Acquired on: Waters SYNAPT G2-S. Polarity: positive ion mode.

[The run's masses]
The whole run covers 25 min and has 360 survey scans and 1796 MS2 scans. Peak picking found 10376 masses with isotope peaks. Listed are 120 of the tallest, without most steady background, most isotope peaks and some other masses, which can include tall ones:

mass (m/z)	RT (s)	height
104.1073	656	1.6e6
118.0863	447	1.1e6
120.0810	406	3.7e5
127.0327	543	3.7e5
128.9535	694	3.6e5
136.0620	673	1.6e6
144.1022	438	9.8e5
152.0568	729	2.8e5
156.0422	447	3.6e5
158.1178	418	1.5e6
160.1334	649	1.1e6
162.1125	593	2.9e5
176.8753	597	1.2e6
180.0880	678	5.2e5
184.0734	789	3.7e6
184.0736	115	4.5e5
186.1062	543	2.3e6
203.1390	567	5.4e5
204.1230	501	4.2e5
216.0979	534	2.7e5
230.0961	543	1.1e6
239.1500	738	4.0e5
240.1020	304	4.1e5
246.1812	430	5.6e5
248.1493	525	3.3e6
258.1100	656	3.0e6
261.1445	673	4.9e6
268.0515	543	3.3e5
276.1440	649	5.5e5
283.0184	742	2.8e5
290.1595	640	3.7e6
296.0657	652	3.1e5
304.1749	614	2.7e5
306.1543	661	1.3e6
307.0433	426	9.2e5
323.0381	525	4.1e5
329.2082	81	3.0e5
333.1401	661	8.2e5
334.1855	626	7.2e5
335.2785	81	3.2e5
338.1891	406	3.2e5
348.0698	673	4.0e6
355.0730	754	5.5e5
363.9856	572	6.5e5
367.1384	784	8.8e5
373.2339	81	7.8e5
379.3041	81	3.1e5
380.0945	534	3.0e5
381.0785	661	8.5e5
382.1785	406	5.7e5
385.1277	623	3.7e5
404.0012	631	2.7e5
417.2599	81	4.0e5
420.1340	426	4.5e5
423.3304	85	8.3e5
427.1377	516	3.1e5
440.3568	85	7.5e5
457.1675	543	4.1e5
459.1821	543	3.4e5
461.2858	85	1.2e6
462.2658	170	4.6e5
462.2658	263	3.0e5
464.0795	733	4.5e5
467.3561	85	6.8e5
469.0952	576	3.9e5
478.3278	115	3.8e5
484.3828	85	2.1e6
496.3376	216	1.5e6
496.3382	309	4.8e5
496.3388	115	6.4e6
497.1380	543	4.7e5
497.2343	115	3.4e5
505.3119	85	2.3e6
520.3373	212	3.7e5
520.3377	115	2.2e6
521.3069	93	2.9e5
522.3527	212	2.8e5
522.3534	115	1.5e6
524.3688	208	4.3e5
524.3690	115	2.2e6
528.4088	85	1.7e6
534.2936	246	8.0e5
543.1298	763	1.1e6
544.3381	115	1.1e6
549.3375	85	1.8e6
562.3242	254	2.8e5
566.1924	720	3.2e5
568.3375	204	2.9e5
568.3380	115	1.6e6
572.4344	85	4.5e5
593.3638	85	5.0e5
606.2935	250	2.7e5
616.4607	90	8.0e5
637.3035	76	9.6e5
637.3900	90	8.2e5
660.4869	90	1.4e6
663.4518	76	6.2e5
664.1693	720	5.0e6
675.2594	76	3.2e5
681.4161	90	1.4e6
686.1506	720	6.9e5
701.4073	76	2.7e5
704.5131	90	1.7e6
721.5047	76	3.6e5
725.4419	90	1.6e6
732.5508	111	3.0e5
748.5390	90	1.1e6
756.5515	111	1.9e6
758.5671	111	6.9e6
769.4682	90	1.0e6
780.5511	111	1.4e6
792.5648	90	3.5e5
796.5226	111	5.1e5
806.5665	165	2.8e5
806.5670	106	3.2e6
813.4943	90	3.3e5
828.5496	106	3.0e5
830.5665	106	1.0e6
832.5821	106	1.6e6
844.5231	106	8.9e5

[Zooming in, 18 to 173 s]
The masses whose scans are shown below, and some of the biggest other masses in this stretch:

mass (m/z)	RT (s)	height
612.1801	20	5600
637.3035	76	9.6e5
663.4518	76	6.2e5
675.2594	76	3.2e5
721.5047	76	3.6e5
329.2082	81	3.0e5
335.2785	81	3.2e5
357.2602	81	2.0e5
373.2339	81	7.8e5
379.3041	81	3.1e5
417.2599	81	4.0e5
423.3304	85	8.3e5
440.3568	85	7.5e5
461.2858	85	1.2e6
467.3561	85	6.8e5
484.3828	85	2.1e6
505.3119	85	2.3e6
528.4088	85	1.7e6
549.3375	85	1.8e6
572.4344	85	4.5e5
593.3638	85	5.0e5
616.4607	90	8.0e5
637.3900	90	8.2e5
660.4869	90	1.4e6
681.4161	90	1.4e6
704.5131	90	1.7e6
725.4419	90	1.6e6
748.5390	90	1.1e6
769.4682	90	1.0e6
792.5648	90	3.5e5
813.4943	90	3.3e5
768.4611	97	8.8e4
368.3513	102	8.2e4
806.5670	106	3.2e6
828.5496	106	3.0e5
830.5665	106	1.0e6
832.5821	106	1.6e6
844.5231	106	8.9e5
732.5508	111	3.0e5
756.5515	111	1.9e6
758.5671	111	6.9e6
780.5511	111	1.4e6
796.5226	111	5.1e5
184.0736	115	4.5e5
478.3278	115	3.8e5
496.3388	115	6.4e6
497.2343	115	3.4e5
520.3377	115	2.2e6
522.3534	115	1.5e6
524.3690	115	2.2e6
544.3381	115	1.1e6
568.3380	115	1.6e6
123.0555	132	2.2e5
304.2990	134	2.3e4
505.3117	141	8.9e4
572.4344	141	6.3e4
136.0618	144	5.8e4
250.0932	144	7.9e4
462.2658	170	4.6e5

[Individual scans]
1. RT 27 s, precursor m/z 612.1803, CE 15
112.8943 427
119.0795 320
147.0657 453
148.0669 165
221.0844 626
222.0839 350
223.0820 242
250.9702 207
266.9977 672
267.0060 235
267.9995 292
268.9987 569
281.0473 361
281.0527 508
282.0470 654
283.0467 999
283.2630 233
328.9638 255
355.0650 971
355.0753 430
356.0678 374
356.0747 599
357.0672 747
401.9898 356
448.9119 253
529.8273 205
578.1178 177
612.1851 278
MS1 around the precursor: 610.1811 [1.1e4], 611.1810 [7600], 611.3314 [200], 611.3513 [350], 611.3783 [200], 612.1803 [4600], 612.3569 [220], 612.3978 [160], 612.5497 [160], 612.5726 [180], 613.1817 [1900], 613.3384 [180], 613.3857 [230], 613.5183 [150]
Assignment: Reads as siloxane background ion. A better scan would help confirm this. Estimated probability 0.93.

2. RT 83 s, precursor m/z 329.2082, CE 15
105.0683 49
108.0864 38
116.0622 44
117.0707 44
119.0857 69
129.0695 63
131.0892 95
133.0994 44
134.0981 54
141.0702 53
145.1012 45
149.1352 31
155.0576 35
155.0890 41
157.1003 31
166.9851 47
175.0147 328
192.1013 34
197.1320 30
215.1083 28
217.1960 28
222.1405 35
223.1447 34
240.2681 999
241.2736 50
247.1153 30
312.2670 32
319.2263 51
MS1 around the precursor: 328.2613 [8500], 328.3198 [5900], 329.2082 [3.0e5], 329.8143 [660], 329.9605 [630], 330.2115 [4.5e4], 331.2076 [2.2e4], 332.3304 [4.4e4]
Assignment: By mass alone: 129.0695 C10H9+, 119.0857 C9H11+.

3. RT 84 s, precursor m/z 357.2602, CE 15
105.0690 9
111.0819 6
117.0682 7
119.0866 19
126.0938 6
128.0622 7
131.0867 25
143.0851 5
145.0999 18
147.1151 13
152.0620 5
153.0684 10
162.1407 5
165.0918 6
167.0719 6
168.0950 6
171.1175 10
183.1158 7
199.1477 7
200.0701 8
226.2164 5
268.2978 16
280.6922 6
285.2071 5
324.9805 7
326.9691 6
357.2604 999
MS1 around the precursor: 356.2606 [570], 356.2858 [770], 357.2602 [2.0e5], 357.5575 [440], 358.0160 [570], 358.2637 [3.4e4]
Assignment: By mass alone: 171.1175 C13H15+, 143.0851 C11H11+.

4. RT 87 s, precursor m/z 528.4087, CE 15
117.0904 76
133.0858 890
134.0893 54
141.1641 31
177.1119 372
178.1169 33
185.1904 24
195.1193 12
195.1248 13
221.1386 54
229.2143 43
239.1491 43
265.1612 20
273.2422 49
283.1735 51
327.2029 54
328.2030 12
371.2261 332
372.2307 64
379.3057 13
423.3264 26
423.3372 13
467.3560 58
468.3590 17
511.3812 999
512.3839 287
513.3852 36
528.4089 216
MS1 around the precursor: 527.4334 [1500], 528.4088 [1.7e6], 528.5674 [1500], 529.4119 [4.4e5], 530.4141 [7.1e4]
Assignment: C26H58NO9+; most likely C26H54O9 as [M+NH4]+. No structure assigned. Estimated probability 0.99.
Peak formulas, by exact mass:
528.4089 = C26H58NO9+ (precursor)
467.3560 = C24H51O8+ (C2H7NO lost)
371.2261 = C16H35O9+
327.2029 = C14H31O8+
273.2422 = C16H33O3+
239.1491 = C10H23O6+
221.1386 = C10H21O5+
177.1119 = C8H17O4+
133.0858 = C6H13O3+
117.0904 = C6H13O2+
Possible structures for C26H54O9 [M+NH4]+ (probability):
48% CCCCCCCCCCOCCOCCOCCOCCOCCOCCOCCOCCO
5% CC(C)CCCCCCCOCCOCCOCCOCCOCCOCCOCCOCCO
4% CCCCCC(CCC)COCCOCCOCCOCCOCCOCCOCCOCCO
43% none of these

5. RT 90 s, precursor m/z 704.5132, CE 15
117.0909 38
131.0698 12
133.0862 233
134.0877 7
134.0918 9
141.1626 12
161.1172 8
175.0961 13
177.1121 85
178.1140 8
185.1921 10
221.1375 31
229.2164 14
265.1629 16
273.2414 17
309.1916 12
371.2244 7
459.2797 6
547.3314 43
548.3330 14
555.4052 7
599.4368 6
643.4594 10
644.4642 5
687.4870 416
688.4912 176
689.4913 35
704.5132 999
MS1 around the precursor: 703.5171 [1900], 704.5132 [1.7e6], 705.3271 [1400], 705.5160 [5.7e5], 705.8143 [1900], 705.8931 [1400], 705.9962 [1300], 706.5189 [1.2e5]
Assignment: [M+NH4]+ of C34H70O13; a weak lead is CCCCCCCCCCOCCOCCOCCOCCOCCOCCOCCOCCOCCOCCOCCOCCO or something close to it. Estimated probability 0.52. Class: Organooxygen compounds.
Peak formulas, by exact mass:
704.5132 = C34H74NO13+ (precursor)
687.4870 = C34H71O13+ (NH3 lost)
547.3314 = C24H51O13+
221.1375 = C10H21O5+
177.1121 = C8H17O4+
133.0862 = C6H13O3+
117.0909 = C6H13O2+
Possible structures for C34H70O13 [M+NH4]+ (probability):
44% CCCCCCCCCCOCCOCCOCCOCCOCCOCCOCCOCCOCCOCCOCCOCCO
56% none of these

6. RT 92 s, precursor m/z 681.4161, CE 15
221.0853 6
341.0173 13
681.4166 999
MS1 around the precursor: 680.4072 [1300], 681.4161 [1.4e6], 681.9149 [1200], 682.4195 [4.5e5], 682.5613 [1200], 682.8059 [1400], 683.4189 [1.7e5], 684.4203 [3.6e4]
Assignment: Reads as siloxane background ion. A better scan would help confirm this. Estimated probability 0.93.

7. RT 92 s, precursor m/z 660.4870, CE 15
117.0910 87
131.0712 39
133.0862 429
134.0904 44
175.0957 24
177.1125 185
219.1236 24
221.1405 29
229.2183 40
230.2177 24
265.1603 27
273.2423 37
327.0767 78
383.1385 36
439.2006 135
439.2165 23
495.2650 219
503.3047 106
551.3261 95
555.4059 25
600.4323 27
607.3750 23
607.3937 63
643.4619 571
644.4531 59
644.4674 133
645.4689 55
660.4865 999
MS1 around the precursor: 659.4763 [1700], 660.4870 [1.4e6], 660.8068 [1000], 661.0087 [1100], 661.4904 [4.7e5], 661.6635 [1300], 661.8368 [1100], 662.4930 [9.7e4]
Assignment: Best ion formula, uncertain: C32H70NO12+. This spectrum alone may not be enough to confirm it. Estimated probability 0.81.
Peak formulas, by exact mass:
660.4865 = C32H70NO12+ (precursor)
643.4619 = C32H67O12+ (NH3 lost)
600.4323 = C29H62NO11+ (C3H8O lost)
503.3047 = C22H47O12+
273.2423 = C16H33O3+
219.1236 = C10H19O5+
177.1125 = C8H17O4+
175.0957 = C8H15O4+
133.0862 = C6H13O3+
131.0712 = C6H11O3+
117.0910 = C6H13O2+
Possible structures for C32H66O12 [M+NH4]+ (probability):
35% CCCCCCCCCCOCCOCCOCCOCCOCCOCCOCCOCCOCCOCCOCCO
3% CC(C)CCCCCCCOCCOCCOCCOCCOCCOCCOCCOCCOCCOCCOCCO
62% none of these

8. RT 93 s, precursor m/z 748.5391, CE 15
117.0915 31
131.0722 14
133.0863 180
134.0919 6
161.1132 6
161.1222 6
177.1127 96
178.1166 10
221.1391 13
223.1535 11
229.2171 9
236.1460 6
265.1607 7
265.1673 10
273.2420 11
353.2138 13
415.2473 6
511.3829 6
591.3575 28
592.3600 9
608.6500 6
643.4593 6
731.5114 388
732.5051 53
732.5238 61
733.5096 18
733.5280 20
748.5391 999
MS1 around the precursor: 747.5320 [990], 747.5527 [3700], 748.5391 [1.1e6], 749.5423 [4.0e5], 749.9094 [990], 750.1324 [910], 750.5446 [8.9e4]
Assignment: Composition C36H78NO14+; not identified further.

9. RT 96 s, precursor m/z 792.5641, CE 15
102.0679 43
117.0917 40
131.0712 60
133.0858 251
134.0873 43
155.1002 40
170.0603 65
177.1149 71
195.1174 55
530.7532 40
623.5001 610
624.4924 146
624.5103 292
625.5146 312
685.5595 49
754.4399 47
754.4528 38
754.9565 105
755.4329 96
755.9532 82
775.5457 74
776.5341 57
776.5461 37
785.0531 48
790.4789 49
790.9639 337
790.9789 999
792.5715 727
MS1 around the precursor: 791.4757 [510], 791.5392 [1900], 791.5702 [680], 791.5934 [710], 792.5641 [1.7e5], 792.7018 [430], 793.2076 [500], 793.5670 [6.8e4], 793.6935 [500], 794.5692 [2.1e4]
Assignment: Best ion formula, uncertain: C42H81NO10P+. The selected precursor is its M+2 isotope peak. Estimated probability 0.59.

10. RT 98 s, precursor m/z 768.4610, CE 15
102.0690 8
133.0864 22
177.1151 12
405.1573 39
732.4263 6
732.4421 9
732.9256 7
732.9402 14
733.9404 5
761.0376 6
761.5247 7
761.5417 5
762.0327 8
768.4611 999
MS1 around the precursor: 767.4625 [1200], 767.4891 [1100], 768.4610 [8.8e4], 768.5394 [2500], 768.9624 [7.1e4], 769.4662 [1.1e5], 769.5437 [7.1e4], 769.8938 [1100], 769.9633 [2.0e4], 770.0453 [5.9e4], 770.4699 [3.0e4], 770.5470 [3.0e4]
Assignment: Neutral losses: 2 H2O to 732.4421. By mass alone: 133.0864 C6H13O3+. Commonly read as 133.0864 (polyethylene glycol unit), though other structures fit.

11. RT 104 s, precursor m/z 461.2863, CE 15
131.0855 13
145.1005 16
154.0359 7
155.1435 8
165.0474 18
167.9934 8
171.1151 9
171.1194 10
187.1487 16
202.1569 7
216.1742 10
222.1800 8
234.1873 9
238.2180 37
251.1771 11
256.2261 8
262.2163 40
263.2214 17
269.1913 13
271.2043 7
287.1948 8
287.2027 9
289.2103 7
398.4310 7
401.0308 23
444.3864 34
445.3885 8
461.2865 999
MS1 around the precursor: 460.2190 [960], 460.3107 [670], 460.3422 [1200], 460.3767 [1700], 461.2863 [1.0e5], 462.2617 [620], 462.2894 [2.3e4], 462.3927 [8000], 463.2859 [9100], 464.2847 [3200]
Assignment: By mass alone: 155.1435 C10H19O+, 145.1005 C11H13+, 131.0855 C10H11+.

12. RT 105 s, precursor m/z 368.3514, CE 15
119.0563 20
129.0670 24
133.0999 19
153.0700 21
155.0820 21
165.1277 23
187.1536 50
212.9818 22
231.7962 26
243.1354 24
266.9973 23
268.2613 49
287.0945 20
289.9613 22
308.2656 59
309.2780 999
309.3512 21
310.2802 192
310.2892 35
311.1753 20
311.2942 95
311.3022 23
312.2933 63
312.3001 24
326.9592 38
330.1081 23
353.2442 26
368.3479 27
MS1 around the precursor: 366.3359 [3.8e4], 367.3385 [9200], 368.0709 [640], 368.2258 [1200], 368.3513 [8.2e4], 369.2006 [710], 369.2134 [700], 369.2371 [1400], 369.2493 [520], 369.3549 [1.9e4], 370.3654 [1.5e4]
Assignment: Best ion formula, uncertain: C23H46NO2+. A better scan would help confirm this. Estimated probability 0.80.
Peak formulas, by exact mass:
311.2942 = C20H39O2+ (C3H7N lost)
309.2780 = C20H37O2+ (C3H9N lost)

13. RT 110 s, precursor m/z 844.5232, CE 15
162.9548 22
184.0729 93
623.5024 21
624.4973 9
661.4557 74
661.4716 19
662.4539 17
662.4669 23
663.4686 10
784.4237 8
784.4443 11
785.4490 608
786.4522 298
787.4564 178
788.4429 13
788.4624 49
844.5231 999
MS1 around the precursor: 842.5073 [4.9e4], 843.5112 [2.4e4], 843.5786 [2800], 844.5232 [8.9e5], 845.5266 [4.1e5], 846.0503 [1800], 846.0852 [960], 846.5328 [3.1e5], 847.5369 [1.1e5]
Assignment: Tentatively the lipid PC 38:6 (C46H80NO8P, [M+K]+). Another ion of the same compound would help confirm this. Estimated probability 0.61.
Peak formulas, by exact mass:
844.5231 = C46H80KNO8P+ (precursor)
785.4490 = C43H71KO8P+ (C3H9N lost)
661.4557 = C34H71KO7P+

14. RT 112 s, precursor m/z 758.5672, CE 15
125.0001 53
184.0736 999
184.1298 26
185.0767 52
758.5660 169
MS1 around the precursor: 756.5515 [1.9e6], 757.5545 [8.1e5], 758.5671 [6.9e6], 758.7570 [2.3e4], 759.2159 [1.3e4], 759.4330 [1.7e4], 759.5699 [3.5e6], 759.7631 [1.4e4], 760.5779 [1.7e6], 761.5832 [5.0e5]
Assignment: [M+H]+ of PC 34:2, C42H80NO8P. Estimated probability 0.97.
Peak formulas, by exact mass:
758.5660 = C42H81NO8P+ (precursor)
184.0736 = C5H15NO4P+
125.0001 = C2H6O4P+

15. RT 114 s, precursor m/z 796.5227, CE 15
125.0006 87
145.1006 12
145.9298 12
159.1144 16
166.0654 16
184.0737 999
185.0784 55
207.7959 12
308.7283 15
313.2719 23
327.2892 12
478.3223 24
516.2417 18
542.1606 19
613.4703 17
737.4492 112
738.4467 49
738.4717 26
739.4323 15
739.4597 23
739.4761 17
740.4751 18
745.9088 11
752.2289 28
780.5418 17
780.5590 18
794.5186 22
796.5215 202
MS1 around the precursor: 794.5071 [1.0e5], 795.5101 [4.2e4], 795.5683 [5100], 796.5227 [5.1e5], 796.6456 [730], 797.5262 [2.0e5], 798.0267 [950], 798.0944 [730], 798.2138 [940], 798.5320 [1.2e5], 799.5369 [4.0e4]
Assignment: Comes out with scan 14, and the two masses fit one molecule, C42H80NO8P, as [M+H]+ there and [M+K]+ here. That would make the ion C42H80KNO8P+.
Peak formulas, by exact mass:
796.5215 = C42H80KNO8P+ (precursor)
738.4467 = C38H70KNO8P+ (C4H10 lost)
737.4492 = C39H71KO8P+ (C3H9N lost)

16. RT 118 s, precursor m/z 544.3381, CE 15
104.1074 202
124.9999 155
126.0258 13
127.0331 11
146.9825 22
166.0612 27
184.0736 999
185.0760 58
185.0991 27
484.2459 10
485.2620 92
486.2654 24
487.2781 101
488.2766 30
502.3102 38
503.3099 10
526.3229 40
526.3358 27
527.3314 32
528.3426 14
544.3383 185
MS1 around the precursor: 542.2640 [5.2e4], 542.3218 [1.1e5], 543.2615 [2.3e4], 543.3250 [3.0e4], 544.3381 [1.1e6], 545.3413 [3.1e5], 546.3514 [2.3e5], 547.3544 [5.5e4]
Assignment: C28H51NO7P+; most likely C28H50NO7P as [M+H]+. No structure assigned. Estimated probability 0.90. Class: Glycerophospholipids. A better scan would help confirm this.
Peak formulas, by exact mass:
544.3383 = C28H51NO7P+ (precursor)
184.0736 = C5H15NO4P+
124.9999 = C2H6O4P+
104.1074 = C5H14NO+

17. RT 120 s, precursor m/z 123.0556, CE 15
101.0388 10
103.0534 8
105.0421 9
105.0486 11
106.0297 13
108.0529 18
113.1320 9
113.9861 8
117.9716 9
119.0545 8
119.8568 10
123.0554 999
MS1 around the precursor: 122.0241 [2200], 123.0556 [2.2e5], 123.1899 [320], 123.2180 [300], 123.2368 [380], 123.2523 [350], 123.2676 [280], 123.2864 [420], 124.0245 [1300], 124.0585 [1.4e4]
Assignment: Best ion formula, uncertain: C6H7N2O+. A better scan would help confirm this.

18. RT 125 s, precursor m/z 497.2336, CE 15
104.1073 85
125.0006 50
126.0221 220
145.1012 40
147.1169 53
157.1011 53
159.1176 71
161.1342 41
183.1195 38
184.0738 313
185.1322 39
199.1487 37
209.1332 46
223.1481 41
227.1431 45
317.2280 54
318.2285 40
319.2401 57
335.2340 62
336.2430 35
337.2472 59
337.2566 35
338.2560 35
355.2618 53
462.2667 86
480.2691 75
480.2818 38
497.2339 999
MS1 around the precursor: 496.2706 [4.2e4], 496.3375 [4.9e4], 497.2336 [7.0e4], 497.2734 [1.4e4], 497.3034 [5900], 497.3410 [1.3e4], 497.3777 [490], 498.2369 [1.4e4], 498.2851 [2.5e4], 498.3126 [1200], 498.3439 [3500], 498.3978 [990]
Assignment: By mass alone: 159.1176 C12H15+, 157.1011 C12H13+, 147.1169 C11H15+, 145.1012 C11H13+, 104.1073 C5H14NO+. Commonly read as 104.1073 (choline), though other structures fit.

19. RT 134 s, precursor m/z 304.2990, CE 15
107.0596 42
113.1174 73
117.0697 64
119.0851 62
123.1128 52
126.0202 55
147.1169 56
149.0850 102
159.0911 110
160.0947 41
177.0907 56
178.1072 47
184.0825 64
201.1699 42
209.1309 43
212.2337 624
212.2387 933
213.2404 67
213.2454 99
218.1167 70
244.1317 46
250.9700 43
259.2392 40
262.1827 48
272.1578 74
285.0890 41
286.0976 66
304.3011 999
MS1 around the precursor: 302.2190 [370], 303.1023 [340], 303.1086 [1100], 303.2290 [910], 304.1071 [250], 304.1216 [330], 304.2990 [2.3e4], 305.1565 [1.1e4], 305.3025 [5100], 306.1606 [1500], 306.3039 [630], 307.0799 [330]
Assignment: Best ion formula, uncertain: C21H38N+.

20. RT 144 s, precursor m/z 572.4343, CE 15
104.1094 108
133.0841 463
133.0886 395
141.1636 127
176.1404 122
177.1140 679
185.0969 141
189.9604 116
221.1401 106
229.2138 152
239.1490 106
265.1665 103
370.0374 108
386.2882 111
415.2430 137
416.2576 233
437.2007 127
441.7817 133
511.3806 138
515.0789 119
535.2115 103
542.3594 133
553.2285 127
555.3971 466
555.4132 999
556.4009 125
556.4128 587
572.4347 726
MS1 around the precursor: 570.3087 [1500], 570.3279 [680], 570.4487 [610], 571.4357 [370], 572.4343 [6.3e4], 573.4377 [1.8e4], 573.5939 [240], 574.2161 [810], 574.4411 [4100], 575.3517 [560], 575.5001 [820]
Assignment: Best ion formula, uncertain: C28H62NO10+. This spectrum alone may not be enough to confirm it.

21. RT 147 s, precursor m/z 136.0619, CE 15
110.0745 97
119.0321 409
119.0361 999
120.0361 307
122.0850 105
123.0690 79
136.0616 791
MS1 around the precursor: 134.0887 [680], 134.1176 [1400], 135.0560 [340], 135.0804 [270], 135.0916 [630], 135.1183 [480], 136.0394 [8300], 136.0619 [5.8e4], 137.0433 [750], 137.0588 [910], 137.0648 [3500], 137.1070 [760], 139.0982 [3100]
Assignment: Composition C5H6N5+; not identified further. A better scan would help confirm this. Estimated probability 0.98.
Peak formulas, by exact mass:
136.0616 = C5H6N5+ (precursor)
119.0361 = C5H3N4+ (NH3 lost)

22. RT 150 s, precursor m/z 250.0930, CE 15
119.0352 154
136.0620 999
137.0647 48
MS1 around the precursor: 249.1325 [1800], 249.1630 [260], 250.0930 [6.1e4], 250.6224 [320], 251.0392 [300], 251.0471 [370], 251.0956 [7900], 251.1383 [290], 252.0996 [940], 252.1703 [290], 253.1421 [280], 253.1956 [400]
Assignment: Composition C10H12N5O3+; not identified further. A better scan would help confirm this. Estimated probability 0.98.
Peak formulas, by exact mass:
136.0620 = C5H6N5+
119.0352 = C5H3N4+

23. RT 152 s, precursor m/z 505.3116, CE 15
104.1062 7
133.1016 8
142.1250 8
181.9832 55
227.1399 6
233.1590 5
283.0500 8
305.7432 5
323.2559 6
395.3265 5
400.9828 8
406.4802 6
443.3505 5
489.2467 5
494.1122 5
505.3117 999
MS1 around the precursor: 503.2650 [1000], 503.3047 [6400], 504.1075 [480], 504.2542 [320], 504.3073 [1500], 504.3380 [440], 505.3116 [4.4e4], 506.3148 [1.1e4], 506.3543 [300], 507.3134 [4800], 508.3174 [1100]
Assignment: By mass alone: 133.1016 C10H13+, 104.1062 C5H14NO+.

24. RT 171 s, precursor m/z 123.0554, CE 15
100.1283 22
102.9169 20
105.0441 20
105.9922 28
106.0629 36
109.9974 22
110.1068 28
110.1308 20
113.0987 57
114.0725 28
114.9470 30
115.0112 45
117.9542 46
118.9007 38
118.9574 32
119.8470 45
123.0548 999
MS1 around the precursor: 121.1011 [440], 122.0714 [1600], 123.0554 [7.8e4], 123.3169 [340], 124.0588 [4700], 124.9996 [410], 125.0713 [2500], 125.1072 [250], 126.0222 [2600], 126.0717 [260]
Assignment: Best ion formula, uncertain: C6H7N2O+. A better scan would help confirm this.

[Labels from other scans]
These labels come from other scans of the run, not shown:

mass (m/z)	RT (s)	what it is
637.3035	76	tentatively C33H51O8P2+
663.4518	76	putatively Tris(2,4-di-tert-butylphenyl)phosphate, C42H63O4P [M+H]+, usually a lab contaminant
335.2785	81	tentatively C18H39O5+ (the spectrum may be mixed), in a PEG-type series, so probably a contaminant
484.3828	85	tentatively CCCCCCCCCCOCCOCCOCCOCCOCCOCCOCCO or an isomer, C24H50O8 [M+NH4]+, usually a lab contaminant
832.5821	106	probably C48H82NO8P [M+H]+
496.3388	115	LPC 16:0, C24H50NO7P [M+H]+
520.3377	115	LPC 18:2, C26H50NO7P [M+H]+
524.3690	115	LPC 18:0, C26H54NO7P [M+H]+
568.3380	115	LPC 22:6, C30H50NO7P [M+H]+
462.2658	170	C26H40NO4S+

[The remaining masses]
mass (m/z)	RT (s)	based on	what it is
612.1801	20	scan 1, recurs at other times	probably a siloxane background ion (perhaps background, or a peak's tail)
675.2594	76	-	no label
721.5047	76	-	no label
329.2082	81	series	probably a PEG-type polymer or detergent, in a series 44.026 Da apart in neutral mass
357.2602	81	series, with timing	probably [M+Na]+ of the molecule that gives 335.2785 (tentatively C18H38O5), in a PEG-type series, so probably a contaminant
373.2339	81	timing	probably [M+K]+ of the molecule that gives 335.2785 (tentatively C18H38O5), in a PEG-type series, so probably a contaminant
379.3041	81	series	probably a PEG-type polymer or detergent, in a series 44.026 Da apart in neutral mass
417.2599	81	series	probably a PEG-type polymer or detergent, in a series 44.026 Da apart in neutral mass
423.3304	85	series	probably a PEG-type polymer or detergent, in a series 44.026 Da apart in neutral mass
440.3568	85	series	probably a PEG-type polymer or detergent, in a series 44.026 Da apart in neutral mass
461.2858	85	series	probably a PEG-type polymer or detergent, in a series 44.026 Da apart in neutral mass
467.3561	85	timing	probably [M+H]+ of the molecule that gives 484.3828 (tentatively CCCCCCCCCCOCCOCCOCCOCCOCCOCCOCCO or an isomer), usually a lab contaminant
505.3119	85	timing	probably [M+K]+ of the molecule that gives 484.3828 (tentatively CCCCCCCCCCOCCOCCOCCOCCOCCOCCOCCO or an isomer), usually a lab contaminant
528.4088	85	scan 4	probably C26H54O9 [M+NH4]+, in a PEG-type series, so probably a contaminant
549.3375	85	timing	probably [M+K]+ of the molecule that gives 528.4088 (C26H54O9), in a PEG-type series, so probably a contaminant
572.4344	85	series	probably a PEG-type polymer or detergent, in a series 44.026 Da apart in neutral mass
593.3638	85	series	probably a PEG-type polymer or detergent, in a series 44.026 Da apart in neutral mass
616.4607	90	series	probably a PEG-type polymer or detergent, in a series 44.026 Da apart in neutral mass
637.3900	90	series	probably a PEG-type polymer or detergent, in a series 44.026 Da apart in neutral mass
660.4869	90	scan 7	tentatively C32H70NO12+, in a PEG-type series, so probably a contaminant
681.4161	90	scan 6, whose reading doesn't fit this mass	probably a PEG-type polymer or detergent, in a series 44.026 Da apart in neutral mass
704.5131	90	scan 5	tentatively CCCCCCCCCCOCCOCCOCCOCCOCCOCCOCCOCCOCCOCCOCCOCCO or an isomer, C34H70O13 [M+NH4]+, usually a lab contaminant
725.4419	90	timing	probably [M+K]+ of the molecule that gives 704.5131 (C34H70O13), usually a lab contaminant
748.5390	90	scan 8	probably C36H78NO14+, in a PEG-type series, so probably a contaminant
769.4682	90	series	probably a PEG-type polymer or detergent, in a series 44.026 Da apart in neutral mass
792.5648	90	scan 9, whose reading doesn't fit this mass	probably a PEG-type polymer or detergent, in a series 44.026 Da apart in neutral mass
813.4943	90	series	probably a PEG-type polymer or detergent, in a series 44.026 Da apart in neutral mass
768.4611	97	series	probably a PEG-type polymer or detergent, in a series 44.026 Da apart in neutral mass
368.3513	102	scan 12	tentatively C23H46NO2+
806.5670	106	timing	probably [M+H]+ of the molecule that gives 844.5231 (tentatively PC 38:6)
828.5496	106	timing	probably [M+Na]+ of the molecule that gives 844.5231 (tentatively PC 38:6)
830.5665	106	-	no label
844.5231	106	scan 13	tentatively PC 38:6, C46H80NO8P [M+K]+
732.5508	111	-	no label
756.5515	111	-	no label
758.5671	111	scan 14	PC 34:2, C42H80NO8P [M+H]+
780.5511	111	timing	probably [M+Na]+ of the molecule that gives 758.5671 (PC 34:2)
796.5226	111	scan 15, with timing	probably [M+K]+ of the molecule that gives 758.5671 (PC 34:2)
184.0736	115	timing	probably an in-source fragment of the molecule that gives 758.5671 (PC 34:2)
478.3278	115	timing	probably [M+H-H2O]+ of the molecule that gives 496.3388 (LPC 16:0)
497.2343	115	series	probably a PEG-type polymer or detergent, in a series 44.026 Da apart in neutral mass
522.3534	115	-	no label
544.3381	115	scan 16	probably C28H50NO7P [M+H]+
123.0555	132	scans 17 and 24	tentatively C6H7N2O+
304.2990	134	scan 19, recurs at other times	tentatively C21H38N+ (perhaps background, or a peak's tail)
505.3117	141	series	probably a PEG-type polymer or detergent, in a series 44.026 Da apart in neutral mass
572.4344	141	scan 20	tentatively C28H62NO10+, in a PEG-type series, so probably a contaminant
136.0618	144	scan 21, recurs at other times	probably C5H6N5+ (perhaps background, or a peak's tail)
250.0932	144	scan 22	probably C10H12N5O3+

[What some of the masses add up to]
- At 81 s, 3 masses probably come from one molecule, C18H38O5, in a PEG-type series, so probably a contaminant: 335.2785 [M+H]+, 357.2602 [M+Na]+ and 373.2339 [M+K]+.
- At 85 s, 3 masses probably come from one molecule, tentatively CCCCCCCCCCOCCOCCOCCOCCOCCOCCOCCO or an isomer (C24H50O8), usually a lab contaminant: 484.3828 [M+NH4]+, 467.3561 [M+H]+ and 505.3119 [M+K]+.
- At 85 s, 2 masses probably come from one molecule, C26H54O9, in a PEG-type series, so probably a contaminant: 528.4088 [M+NH4]+ and 549.3375 [M+K]+.
- At 90 s, 2 masses probably come from one molecule, tentatively CCCCCCCCCCOCCOCCOCCOCCOCCOCCOCCOCCOCCOCCOCCOCCO or an isomer (C34H70O13), usually a lab contaminant: 704.5131 [M+NH4]+ and 725.4419 [M+K]+.
- At 106 s, 3 masses probably come from one molecule, tentatively PC 38:6 (C46H80NO8P): 844.5231 [M+K]+, 806.5670 [M+H]+ and 828.5496 [M+Na]+.
- At 111 s, 4 masses probably come from one molecule, PC 34:2 (C42H80NO8P): 758.5671 [M+H]+, 780.5511 [M+Na]+, 796.5226 [M+K]+ and 184.0736 fragment.
- At 115 s, 2 masses probably come from one molecule, LPC 16:0 (C24H50NO7P): 496.3388 [M+H]+ and 478.3278 [M+H-H2O]+.